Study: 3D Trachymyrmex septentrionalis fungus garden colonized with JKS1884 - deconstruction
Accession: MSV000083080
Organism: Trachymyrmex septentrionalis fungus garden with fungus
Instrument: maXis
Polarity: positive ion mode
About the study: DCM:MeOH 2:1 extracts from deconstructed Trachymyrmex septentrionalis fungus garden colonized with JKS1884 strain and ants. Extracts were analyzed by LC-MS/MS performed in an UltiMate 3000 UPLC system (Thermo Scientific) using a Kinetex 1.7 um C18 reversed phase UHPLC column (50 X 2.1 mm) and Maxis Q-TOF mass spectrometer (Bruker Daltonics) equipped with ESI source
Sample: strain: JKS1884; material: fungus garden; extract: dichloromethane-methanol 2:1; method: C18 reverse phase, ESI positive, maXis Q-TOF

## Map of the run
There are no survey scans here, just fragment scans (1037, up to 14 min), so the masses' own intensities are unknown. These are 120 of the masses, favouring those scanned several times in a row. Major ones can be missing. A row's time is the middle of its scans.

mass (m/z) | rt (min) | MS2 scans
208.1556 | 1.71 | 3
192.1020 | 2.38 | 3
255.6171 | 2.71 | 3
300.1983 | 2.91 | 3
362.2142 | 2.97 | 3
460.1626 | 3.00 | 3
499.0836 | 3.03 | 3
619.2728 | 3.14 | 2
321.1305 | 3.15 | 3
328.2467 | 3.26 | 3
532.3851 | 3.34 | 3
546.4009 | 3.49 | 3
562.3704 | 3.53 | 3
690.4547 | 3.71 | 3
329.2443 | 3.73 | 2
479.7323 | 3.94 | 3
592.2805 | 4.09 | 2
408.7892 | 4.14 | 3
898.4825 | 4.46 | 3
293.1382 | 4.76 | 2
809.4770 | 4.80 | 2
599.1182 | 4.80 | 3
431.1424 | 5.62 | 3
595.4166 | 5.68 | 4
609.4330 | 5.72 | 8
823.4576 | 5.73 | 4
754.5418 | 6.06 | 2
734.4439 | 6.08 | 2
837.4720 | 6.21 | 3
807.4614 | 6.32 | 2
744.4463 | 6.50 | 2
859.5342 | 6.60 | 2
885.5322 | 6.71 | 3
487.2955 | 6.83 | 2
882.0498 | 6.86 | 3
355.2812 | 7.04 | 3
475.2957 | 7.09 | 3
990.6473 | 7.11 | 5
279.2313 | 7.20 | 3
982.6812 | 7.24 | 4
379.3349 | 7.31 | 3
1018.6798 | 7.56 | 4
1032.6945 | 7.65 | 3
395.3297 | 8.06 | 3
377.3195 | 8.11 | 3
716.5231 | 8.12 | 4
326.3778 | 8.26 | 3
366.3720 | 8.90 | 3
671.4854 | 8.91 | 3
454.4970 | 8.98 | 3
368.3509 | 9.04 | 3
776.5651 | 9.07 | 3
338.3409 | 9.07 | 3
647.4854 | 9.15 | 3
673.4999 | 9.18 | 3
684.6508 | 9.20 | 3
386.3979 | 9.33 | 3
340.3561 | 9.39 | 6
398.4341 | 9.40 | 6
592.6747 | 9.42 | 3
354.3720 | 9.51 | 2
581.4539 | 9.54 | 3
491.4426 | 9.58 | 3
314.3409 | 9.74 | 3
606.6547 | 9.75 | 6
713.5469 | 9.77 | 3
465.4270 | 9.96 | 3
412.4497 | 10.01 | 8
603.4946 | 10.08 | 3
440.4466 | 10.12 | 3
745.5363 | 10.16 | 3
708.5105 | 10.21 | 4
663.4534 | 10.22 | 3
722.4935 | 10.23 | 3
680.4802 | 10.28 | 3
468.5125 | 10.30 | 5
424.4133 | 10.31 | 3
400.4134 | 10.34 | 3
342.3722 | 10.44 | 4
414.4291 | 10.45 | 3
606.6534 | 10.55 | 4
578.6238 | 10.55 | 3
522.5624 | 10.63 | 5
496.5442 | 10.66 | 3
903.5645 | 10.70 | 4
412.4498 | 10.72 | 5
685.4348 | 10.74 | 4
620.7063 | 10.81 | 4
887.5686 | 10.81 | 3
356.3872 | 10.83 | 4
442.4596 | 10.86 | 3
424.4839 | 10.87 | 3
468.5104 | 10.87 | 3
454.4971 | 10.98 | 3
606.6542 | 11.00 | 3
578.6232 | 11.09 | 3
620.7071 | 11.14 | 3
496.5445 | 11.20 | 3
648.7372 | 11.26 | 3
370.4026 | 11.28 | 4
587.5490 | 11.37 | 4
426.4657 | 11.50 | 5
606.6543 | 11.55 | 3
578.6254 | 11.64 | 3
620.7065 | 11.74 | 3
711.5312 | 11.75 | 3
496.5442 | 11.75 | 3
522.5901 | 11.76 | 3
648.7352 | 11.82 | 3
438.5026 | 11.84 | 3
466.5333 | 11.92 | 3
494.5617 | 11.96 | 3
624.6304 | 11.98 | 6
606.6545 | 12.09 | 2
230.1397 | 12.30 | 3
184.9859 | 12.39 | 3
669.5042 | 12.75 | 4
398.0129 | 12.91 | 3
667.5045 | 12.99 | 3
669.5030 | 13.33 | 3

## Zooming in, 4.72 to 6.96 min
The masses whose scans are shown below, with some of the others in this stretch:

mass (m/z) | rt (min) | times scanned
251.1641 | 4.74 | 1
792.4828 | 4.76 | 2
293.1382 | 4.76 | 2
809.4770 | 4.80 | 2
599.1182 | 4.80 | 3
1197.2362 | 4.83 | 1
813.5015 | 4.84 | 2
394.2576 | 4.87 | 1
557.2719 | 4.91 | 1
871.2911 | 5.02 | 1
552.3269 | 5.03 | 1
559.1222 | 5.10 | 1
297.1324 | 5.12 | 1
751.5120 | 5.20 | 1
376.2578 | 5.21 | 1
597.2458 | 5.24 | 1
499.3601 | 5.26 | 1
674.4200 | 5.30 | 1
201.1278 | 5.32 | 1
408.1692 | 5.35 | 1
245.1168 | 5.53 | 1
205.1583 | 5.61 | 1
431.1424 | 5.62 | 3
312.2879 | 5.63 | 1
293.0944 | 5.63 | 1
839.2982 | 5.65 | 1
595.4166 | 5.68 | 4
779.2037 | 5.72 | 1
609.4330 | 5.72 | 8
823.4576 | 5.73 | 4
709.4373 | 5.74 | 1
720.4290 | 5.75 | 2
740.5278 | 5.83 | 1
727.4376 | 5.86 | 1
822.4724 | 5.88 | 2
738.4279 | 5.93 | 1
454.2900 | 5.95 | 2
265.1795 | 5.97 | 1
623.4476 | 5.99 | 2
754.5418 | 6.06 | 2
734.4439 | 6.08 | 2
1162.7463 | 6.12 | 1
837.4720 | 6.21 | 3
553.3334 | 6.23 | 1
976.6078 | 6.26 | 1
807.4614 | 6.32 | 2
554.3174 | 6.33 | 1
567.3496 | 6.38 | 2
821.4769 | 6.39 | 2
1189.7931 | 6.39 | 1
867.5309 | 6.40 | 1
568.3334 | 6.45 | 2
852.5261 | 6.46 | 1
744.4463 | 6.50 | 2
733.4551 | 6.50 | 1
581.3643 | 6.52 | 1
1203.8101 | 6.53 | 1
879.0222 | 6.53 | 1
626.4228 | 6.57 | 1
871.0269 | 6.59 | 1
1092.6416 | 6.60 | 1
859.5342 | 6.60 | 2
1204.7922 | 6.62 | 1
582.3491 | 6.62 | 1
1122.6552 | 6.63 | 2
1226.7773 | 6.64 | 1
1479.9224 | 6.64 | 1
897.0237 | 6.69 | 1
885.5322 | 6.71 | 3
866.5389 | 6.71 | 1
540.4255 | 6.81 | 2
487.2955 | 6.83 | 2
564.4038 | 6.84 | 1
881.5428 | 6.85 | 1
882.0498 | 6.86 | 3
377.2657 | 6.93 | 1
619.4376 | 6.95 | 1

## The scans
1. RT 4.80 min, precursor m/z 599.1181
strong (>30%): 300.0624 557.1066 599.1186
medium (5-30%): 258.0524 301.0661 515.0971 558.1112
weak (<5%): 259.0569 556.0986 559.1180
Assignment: Tentative composition C32H23O12+. Estimated probability 0.82. Class: Naphthopyrans.
Annotated peaks:
258.0524: C14H10O5+•
300.0624: C16H12O6+•
515.0971: C28H19O10+ loss of C4H4O2
557.1066: C30H21O11+ loss of C2H2O
599.1186: precursor

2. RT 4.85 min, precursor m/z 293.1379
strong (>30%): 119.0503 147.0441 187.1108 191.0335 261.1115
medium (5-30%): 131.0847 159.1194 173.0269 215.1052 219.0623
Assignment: Tentative composition C16H21O5+. A better scan would help confirm this. Estimated probability 0.87.
Annotated peaks:
119.0503: C8H7O+
147.0441: C9H7O2+
191.0335: C10H7O4+
261.1115: C15H17O4+ loss of CH4O

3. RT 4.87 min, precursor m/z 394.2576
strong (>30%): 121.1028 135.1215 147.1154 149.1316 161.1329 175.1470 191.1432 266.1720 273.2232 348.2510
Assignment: Tentative composition C22H36NO5+. A better scan would help confirm this.

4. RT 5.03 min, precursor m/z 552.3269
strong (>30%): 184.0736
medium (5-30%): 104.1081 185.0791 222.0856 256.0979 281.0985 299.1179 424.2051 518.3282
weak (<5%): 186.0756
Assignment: Tentatively the lipid LPC 18:2;O2 (C26H50NO9P, [M+H]+). Estimated probability 0.87.
Annotated peaks:
104.1081: C5H14NO+
184.0736: C5H15NO4P+
256.0979: C15H14NO3+

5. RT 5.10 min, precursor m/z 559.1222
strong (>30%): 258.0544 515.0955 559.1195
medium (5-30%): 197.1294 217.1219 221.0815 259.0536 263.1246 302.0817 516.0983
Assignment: Candidate ion formulas, none certain: C29H18F3N4O5+ 0.19.

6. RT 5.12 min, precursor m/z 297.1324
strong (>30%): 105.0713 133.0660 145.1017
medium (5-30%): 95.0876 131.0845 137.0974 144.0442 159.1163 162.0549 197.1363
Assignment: Tentative composition C15H21O6+.

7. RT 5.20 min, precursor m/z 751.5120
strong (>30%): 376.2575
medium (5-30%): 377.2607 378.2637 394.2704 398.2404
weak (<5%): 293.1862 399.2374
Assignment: Tentative composition C42H67N6O6+. This ion alone may not settle the call. Estimated probability 0.67.
Annotated peaks:
394.2704: C21H36N3O4+
398.2404: C18H32N5O5+

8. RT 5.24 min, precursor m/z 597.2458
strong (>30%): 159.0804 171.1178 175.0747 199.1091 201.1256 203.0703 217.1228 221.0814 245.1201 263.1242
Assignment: Tentative composition C30H42ClO10+. Estimated probability 0.61.
Chance of each structure for C30H41ClO10 [M+H]+:
Rhinomilisin A, CC(C)C1CCC(O)(CCl)C2C(=O)OCC(C(=O)OCC3(O)CCC(C(C)C)C4C=C(C(=O)O)COC(=O)C43)=CC12, p=18%
none of these, p=82%
Annotated peaks:
159.0804: C11H11O+
171.1178: C13H15+
175.0747: C11H11O2+
203.0703: C12H11O3+
217.1228: C14H17O2+
221.0814: C12H13O4+

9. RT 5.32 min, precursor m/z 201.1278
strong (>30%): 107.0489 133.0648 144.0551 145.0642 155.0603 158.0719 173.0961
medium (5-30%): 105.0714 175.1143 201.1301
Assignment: Tentative composition C14H17O+. The call may need more than this one scan. Estimated probability 0.56.
Annotated peaks:
107.0489: C7H7O+ loss of C7H10
133.0648: C9H9O+ loss of C5H8
145.0642: C10H9O+ loss of C4H8
158.0719: C11H10O+•
173.0961: C12H13O+ loss of C2H4
201.1301: precursor

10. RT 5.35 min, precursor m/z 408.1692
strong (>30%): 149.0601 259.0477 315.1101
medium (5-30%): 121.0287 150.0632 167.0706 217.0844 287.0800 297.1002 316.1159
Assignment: No confident match or formula.

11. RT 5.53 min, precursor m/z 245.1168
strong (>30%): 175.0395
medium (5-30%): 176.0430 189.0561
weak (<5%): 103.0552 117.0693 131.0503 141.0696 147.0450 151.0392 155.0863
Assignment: Likely formula C15H16O3 ([M+H]+, ion C15H17O3+). Estimated probability 0.84.
Annotated peaks:
147.0450: C9H7O2+ loss of C6H10O
175.0395: C10H7O3+ loss of C5H10

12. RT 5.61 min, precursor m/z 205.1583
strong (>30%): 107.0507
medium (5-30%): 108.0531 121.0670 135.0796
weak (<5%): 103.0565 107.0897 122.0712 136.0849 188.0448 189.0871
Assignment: Tentative composition C14H21O+. The call may need more than this one scan. Much of the strong signal is not assigned to this ion.

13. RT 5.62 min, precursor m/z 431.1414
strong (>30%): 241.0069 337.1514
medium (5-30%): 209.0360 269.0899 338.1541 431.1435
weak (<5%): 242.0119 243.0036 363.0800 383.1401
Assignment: Tentative composition C20H28N2NaO3S2+.

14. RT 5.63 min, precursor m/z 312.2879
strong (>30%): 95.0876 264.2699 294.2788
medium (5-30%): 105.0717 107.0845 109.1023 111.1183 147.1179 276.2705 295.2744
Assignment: Tentatively the lipid SPB 19:2;O2 (C19H37NO2, [M+H]+). Estimated probability 0.79.
Annotated peaks:
109.1023: C8H13+
147.1179: C11H15+
264.2699: C18H34N+ loss of CH4O2
276.2705: C19H34N+ loss of 2 H2O
294.2788: C19H36NO+ loss of H2O

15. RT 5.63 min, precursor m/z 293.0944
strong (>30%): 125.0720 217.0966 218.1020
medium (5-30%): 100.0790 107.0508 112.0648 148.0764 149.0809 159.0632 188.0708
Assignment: By mass alone: 125.0720 C6H9N2O+.

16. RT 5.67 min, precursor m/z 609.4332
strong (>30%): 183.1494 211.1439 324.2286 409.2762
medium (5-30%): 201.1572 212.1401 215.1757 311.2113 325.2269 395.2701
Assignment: Likely formula C31H56N6O6 ([M+H]+, ion C31H57N6O6+). Estimated probability 0.79.
Chance of each structure for C31H56N6O6 [M+H]+:
CCC(C)C(NC(=O)C1CCCN1)C(=O)NC(CC(C)C)C(=O)NC(C)(C)C(=O)N1CCCC1C(=O)NC(CO)C(C)C, p=12%
none of these, p=88%
Annotated peaks:
183.1494: C10H19N2O+
211.1439: C11H19N2O2+
212.1401: C10H18N3O2+
215.1757: C11H23N2O2+
311.2113: C20H27N2O+
324.2286: C17H30N3O3+
325.2269: C21H29N2O+
409.2762: C16H37N6O6+

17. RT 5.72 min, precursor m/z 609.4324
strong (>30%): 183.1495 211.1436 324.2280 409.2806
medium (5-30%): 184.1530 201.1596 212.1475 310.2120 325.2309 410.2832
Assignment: Likely formula C31H56N6O6 ([M+H]+, ion C31H57N6O6+). Estimated probability 0.82.
Chance of each structure for C31H56N6O6 [M+H]+:
CCC(C)C(NC(=O)C1CCCN1)C(=O)NC(CC(C)C)C(=O)NC(C)(C)C(=O)N1CCCC1C(=O)NC(CO)C(C)C, p=13%
none of these, p=87%
Annotated peaks:
183.1495: C10H19N2O+
201.1596: C10H21N2O2+
211.1436: C11H19N2O2+
310.2120: C16H28N3O3+
324.2280: C17H30N3O3+
409.2806: C21H37N4O4+

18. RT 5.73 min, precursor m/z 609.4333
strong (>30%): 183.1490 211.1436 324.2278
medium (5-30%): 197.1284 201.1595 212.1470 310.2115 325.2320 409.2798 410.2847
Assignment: Likely formula C31H56N6O6 ([M+H]+, ion C31H57N6O6+). Estimated probability 0.82.
Chance of each structure for C31H56N6O6 [M+H]+:
CCC(C)C(NC(=O)C1CCCN1)C(=O)NC(CC(C)C)C(=O)NC(C)(C)C(=O)N1CCCC1C(=O)NC(CO)C(C)C, p=13%
none of these, p=87%
Annotated peaks:
183.1490: C10H19N2O+
197.1284: C10H17N2O2+
201.1595: C10H21N2O2+
211.1436: C11H19N2O2+
324.2278: C17H30N3O3+

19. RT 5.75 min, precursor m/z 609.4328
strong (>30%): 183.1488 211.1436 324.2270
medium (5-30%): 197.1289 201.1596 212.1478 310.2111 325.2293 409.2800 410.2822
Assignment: Likely formula C31H56N6O6 ([M+H]+, ion C31H57N6O6+). Estimated probability 0.82.
Chance of each structure for C31H56N6O6 [M+H]+:
CCC(C)C(NC(=O)C1CCCN1)C(=O)NC(CC(C)C)C(=O)NC(C)(C)C(=O)N1CCCC1C(=O)NC(CO)C(C)C, p=13%
none of these, p=87%
Annotated peaks:
183.1488: C10H19N2O+
197.1289: C10H17N2O2+
201.1596: C10H21N2O2+
211.1436: C11H19N2O2+

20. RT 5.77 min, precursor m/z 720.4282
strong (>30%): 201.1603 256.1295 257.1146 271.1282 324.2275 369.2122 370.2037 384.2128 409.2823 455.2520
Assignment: Not annotated.

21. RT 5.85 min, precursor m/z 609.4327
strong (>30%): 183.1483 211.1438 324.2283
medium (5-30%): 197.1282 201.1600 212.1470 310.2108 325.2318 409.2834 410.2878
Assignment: Likely formula C31H56N6O6 ([M+H]+, ion C31H57N6O6+). Estimated probability 0.82.
Chance of each structure for C31H56N6O6 [M+H]+:
CCC(C)C(NC(=O)C1CCCN1)C(=O)NC(CC(C)C)C(=O)NC(C)(C)C(=O)N1CCCC1C(=O)NC(CO)C(C)C, p=13%
none of these, p=87%
Annotated peaks:
197.1282: C10H17N2O2+
201.1600: C10H21N2O2+
211.1438: C11H19N2O2+
324.2283: C17H30N3O3+

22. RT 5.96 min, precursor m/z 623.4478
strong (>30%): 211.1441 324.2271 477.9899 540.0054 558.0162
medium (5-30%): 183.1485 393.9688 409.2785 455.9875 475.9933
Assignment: Likely formula C32H58N6O6 ([M+H]+, ion C32H59N6O6+).

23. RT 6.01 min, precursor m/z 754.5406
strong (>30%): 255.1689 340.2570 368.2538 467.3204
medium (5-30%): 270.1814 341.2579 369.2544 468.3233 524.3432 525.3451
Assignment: [M+H]+ of C38H71N7O8; a weak lead is Hypocrin NPDG C, CCCCCCCC(=O)NC(C)(C)C(=O)NCC(=O)NC(CC(C)C)C(=O)NC(C)(C)C(=O)NCC(=O)NC(C(=O)NC(CO)CC(C)C)C(C)CC or something close to it. Estimated probability 0.52.
Annotated peaks:
255.1689: C11H21N5O2+•
270.1814: C13H24N3O3+
340.2570: C13H34N5O5+
467.3204: C19H43N6O7+

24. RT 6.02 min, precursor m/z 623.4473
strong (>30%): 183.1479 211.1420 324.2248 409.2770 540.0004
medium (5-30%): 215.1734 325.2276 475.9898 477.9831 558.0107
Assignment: [M+H]+ of C32H58N6O6; a weak lead is CCC(C)C(NC(=O)C1CCCN1)C(=O)NC(CC(C)C)C(=O)NC(C)(C)C(=O)N1CCCC1C(=O)NC(CO)CC(C)C or something close to it. Estimated probability 0.50.
Chance of each structure for C32H58N6O6 [M+H]+:
CCC(C)C(NC(=O)C1CCCN1)C(=O)NC(CC(C)C)C(=O)NC(C)(C)C(=O)N1CCCC1C(=O)NC(CO)CC(C)C, p=20%
none of these, p=80%
Annotated peaks:
211.1420: C9H17N5O+•
324.2248: C12H30N5O5+
409.2770: C16H37N6O6+

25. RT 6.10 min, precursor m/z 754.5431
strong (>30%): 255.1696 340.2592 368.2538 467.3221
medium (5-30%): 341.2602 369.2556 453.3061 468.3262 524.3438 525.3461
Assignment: [M+H]+ of C38H71N7O8; a weak lead is Hypocrin NPDG C, CCCCCCCC(=O)NC(C)(C)C(=O)NCC(=O)NC(CC(C)C)C(=O)NC(C)(C)C(=O)NCC(=O)NC(C(=O)NC(CO)CC(C)C)C(C)CC or something close to it. Estimated probability 0.52. Class: Polypeptides.
Annotated peaks:
340.2592: C18H34N3O3+

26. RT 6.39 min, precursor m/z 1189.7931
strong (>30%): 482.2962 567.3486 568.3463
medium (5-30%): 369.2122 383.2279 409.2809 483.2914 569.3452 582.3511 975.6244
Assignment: Tentative composition C59H105N12O13+. A better scan would help confirm this. Much of the strong signal is not assigned to this ion.

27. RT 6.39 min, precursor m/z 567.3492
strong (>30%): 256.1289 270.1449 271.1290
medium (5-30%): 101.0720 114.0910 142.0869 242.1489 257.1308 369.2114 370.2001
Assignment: Candidate ion formulas, none certain: C27H47N6O7+ 0.08. By mass alone: 142.0869 C7H12NO2+, 101.0720 C4H9N2O+.

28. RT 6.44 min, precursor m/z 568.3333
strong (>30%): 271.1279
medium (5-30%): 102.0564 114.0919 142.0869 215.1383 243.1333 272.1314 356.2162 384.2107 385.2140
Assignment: By mass alone: 142.0869 C7H12NO2+, 114.0919 C6H12NO+.

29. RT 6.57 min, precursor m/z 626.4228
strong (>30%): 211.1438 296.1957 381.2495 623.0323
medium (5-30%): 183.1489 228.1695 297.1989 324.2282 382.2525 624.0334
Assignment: Tentative composition C30H56N7O7+. Estimated probability 0.56.
Chance of each structure for C30H55N7O7 [M+H]+:
CC(C)CC(CO)NC(=O)C(CCC(N)=O)NC(=O)C(C)(C)NC(=O)C(C)(C)NC(=O)C(CC(C)C)NC(=O)C1CCCN1 (in silico), p=10%
none of these, p=90%
Annotated peaks:
183.1489: C10H19N2O+
211.1438: C11H19N2O2+
324.2282: C17H30N3O3+
381.2495: C19H33N4O4+

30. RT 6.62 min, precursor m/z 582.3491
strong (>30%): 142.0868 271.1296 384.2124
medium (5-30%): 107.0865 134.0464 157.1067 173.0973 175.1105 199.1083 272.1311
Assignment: By mass alone: 142.0868 C7H12NO2+, 107.0865 C8H11+.

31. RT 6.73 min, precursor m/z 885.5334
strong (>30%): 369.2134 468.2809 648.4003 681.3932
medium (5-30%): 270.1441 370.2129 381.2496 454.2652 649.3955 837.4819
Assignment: Tentative composition C45H81NaO13P+. The selected precursor is its M+2 isotope peak. Estimated probability 0.52.

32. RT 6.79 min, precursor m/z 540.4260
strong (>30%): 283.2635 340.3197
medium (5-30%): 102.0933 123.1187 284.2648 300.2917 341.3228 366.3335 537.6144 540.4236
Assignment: Tentative composition C31H58NO6+. A better scan would help confirm this. Estimated probability 0.82.
Annotated peaks:
283.2635: C18H35O2+
300.2917: C18H38NO2+
340.3197: C21H42NO2+
540.4236: precursor

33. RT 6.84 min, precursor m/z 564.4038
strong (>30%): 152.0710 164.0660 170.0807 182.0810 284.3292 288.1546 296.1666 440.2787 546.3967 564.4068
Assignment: Neutral losses: H2O to 546.3967. By mass alone: 152.0710 C8H10NO2+.

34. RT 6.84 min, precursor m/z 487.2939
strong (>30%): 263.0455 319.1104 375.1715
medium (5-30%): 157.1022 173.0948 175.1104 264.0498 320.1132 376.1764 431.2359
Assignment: Tentatively CC(C)(C)c1cc2c(c(C(C)(C)C)c1)OP(=O)(O)Oc1c(cc(C(C)(C)C)cc1C(C)(C)C)C2 (C29H43O4P, [M+H]+). Estimated probability 0.55.
Chance of each structure for C29H43O4P [M+H]+:
CC(C)(C)c1cc2c(c(C(C)(C)C)c1)OP(=O)(O)Oc1c(cc(C(C)(C)C)cc1C(C)(C)C)C2, p=55%
none of these, p=45%
Annotated peaks:
157.1022: C12H13+
319.1104: C17H20O4P+
375.1715: C21H28O4P+
431.2359: C25H36O4P+ loss of C4H8

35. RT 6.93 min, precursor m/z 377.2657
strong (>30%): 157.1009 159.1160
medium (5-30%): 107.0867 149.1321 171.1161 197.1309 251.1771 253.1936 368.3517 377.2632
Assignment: Likely the lipid MG 18:2 (C21H38O4, [M+Na]+). This ion alone may not settle the call. Estimated probability 0.90.
Annotated peaks:
107.0867: C8H11+
149.1321: C11H17+
157.1009: C12H13+
377.2632: precursor

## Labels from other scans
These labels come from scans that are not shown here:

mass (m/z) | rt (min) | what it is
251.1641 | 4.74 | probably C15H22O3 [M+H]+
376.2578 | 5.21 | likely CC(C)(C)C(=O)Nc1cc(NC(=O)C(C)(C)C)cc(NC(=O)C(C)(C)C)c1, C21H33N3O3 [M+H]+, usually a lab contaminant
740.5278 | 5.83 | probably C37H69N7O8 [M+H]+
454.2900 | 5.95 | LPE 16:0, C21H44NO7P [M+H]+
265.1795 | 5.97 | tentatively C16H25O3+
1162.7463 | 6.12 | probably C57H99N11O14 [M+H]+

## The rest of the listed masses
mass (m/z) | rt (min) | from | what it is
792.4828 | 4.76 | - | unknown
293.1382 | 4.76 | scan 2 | tentatively C16H21O5+
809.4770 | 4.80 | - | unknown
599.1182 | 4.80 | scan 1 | tentatively C32H23O12+
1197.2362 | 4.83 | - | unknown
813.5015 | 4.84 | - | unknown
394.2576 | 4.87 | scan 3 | tentatively C22H36NO5+
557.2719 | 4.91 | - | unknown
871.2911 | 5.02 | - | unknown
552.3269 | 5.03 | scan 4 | tentatively LPC 18:2;O2, C26H50NO9P [M+H]+
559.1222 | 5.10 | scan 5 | unknown
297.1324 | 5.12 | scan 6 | tentatively C15H21O6+
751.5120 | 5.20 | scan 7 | tentatively C42H67N6O6+
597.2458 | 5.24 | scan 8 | tentatively C30H42ClO10+
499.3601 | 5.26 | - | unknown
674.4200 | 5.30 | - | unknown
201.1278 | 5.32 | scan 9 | tentatively C14H17O+
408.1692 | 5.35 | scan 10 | unknown
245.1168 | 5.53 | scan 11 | probably C15H16O3 [M+H]+
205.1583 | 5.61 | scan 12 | tentatively C14H21O+ (the spectrum may be mixed)
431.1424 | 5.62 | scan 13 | tentatively C20H28N2NaO3S2+
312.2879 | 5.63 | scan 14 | tentatively SPB 19:2;O2, C19H37NO2 [M+H]+
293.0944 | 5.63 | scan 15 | unknown
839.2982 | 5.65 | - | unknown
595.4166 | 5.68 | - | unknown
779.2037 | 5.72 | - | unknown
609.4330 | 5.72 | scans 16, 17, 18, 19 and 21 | probably C31H56N6O6 [M+H]+
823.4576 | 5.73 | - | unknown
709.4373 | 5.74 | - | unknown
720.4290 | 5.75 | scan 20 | unknown
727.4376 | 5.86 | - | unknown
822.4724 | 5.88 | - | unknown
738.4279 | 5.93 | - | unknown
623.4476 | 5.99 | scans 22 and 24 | tentatively CCC(C)C(NC(=O)C1CCCN1)C(=O)NC(CC(C)C)C(=O)NC(C)(C)C(=O)N1CCCC1C(=O)NC(CO)CC(C)C or an isomer, C32H58N6O6 [M+H]+
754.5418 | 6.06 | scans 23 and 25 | tentatively Hypocrin NPDG C or an isomer, C38H71N7O8 [M+H]+
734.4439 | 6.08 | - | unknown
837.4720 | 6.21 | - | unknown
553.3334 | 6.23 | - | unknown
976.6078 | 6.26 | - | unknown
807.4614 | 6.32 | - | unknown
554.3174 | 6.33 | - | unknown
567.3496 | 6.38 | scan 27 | unknown
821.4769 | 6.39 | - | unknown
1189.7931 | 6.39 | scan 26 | tentatively C59H105N12O13+ (the spectrum may be mixed)
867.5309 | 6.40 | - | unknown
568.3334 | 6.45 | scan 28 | unknown
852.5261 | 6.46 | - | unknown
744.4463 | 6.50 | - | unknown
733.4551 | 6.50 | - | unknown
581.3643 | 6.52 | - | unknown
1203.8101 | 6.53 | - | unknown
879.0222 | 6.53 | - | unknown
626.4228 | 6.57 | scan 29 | tentatively C30H56N7O7+
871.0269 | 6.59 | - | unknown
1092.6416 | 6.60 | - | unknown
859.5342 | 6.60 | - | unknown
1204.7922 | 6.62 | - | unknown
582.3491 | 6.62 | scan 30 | unknown
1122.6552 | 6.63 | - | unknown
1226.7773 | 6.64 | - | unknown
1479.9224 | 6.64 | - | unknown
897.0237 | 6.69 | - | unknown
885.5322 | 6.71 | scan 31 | perhaps an isotope peak of C45H81NaO13P+
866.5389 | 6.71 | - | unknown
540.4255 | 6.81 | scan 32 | tentatively C31H58NO6+
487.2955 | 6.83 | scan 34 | tentatively CC(C)(C)c1cc2c(c(C(C)(C)C)c1)OP(=O)(O)Oc1c(cc(C(C)(C)C)cc1C(C)(C)C)C2, C29H43O4P [M+H]+, usually a lab contaminant
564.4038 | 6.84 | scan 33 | unknown
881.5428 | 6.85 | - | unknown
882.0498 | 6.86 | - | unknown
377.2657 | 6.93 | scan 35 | likely MG 18:2, C21H38O4 [M+Na]+
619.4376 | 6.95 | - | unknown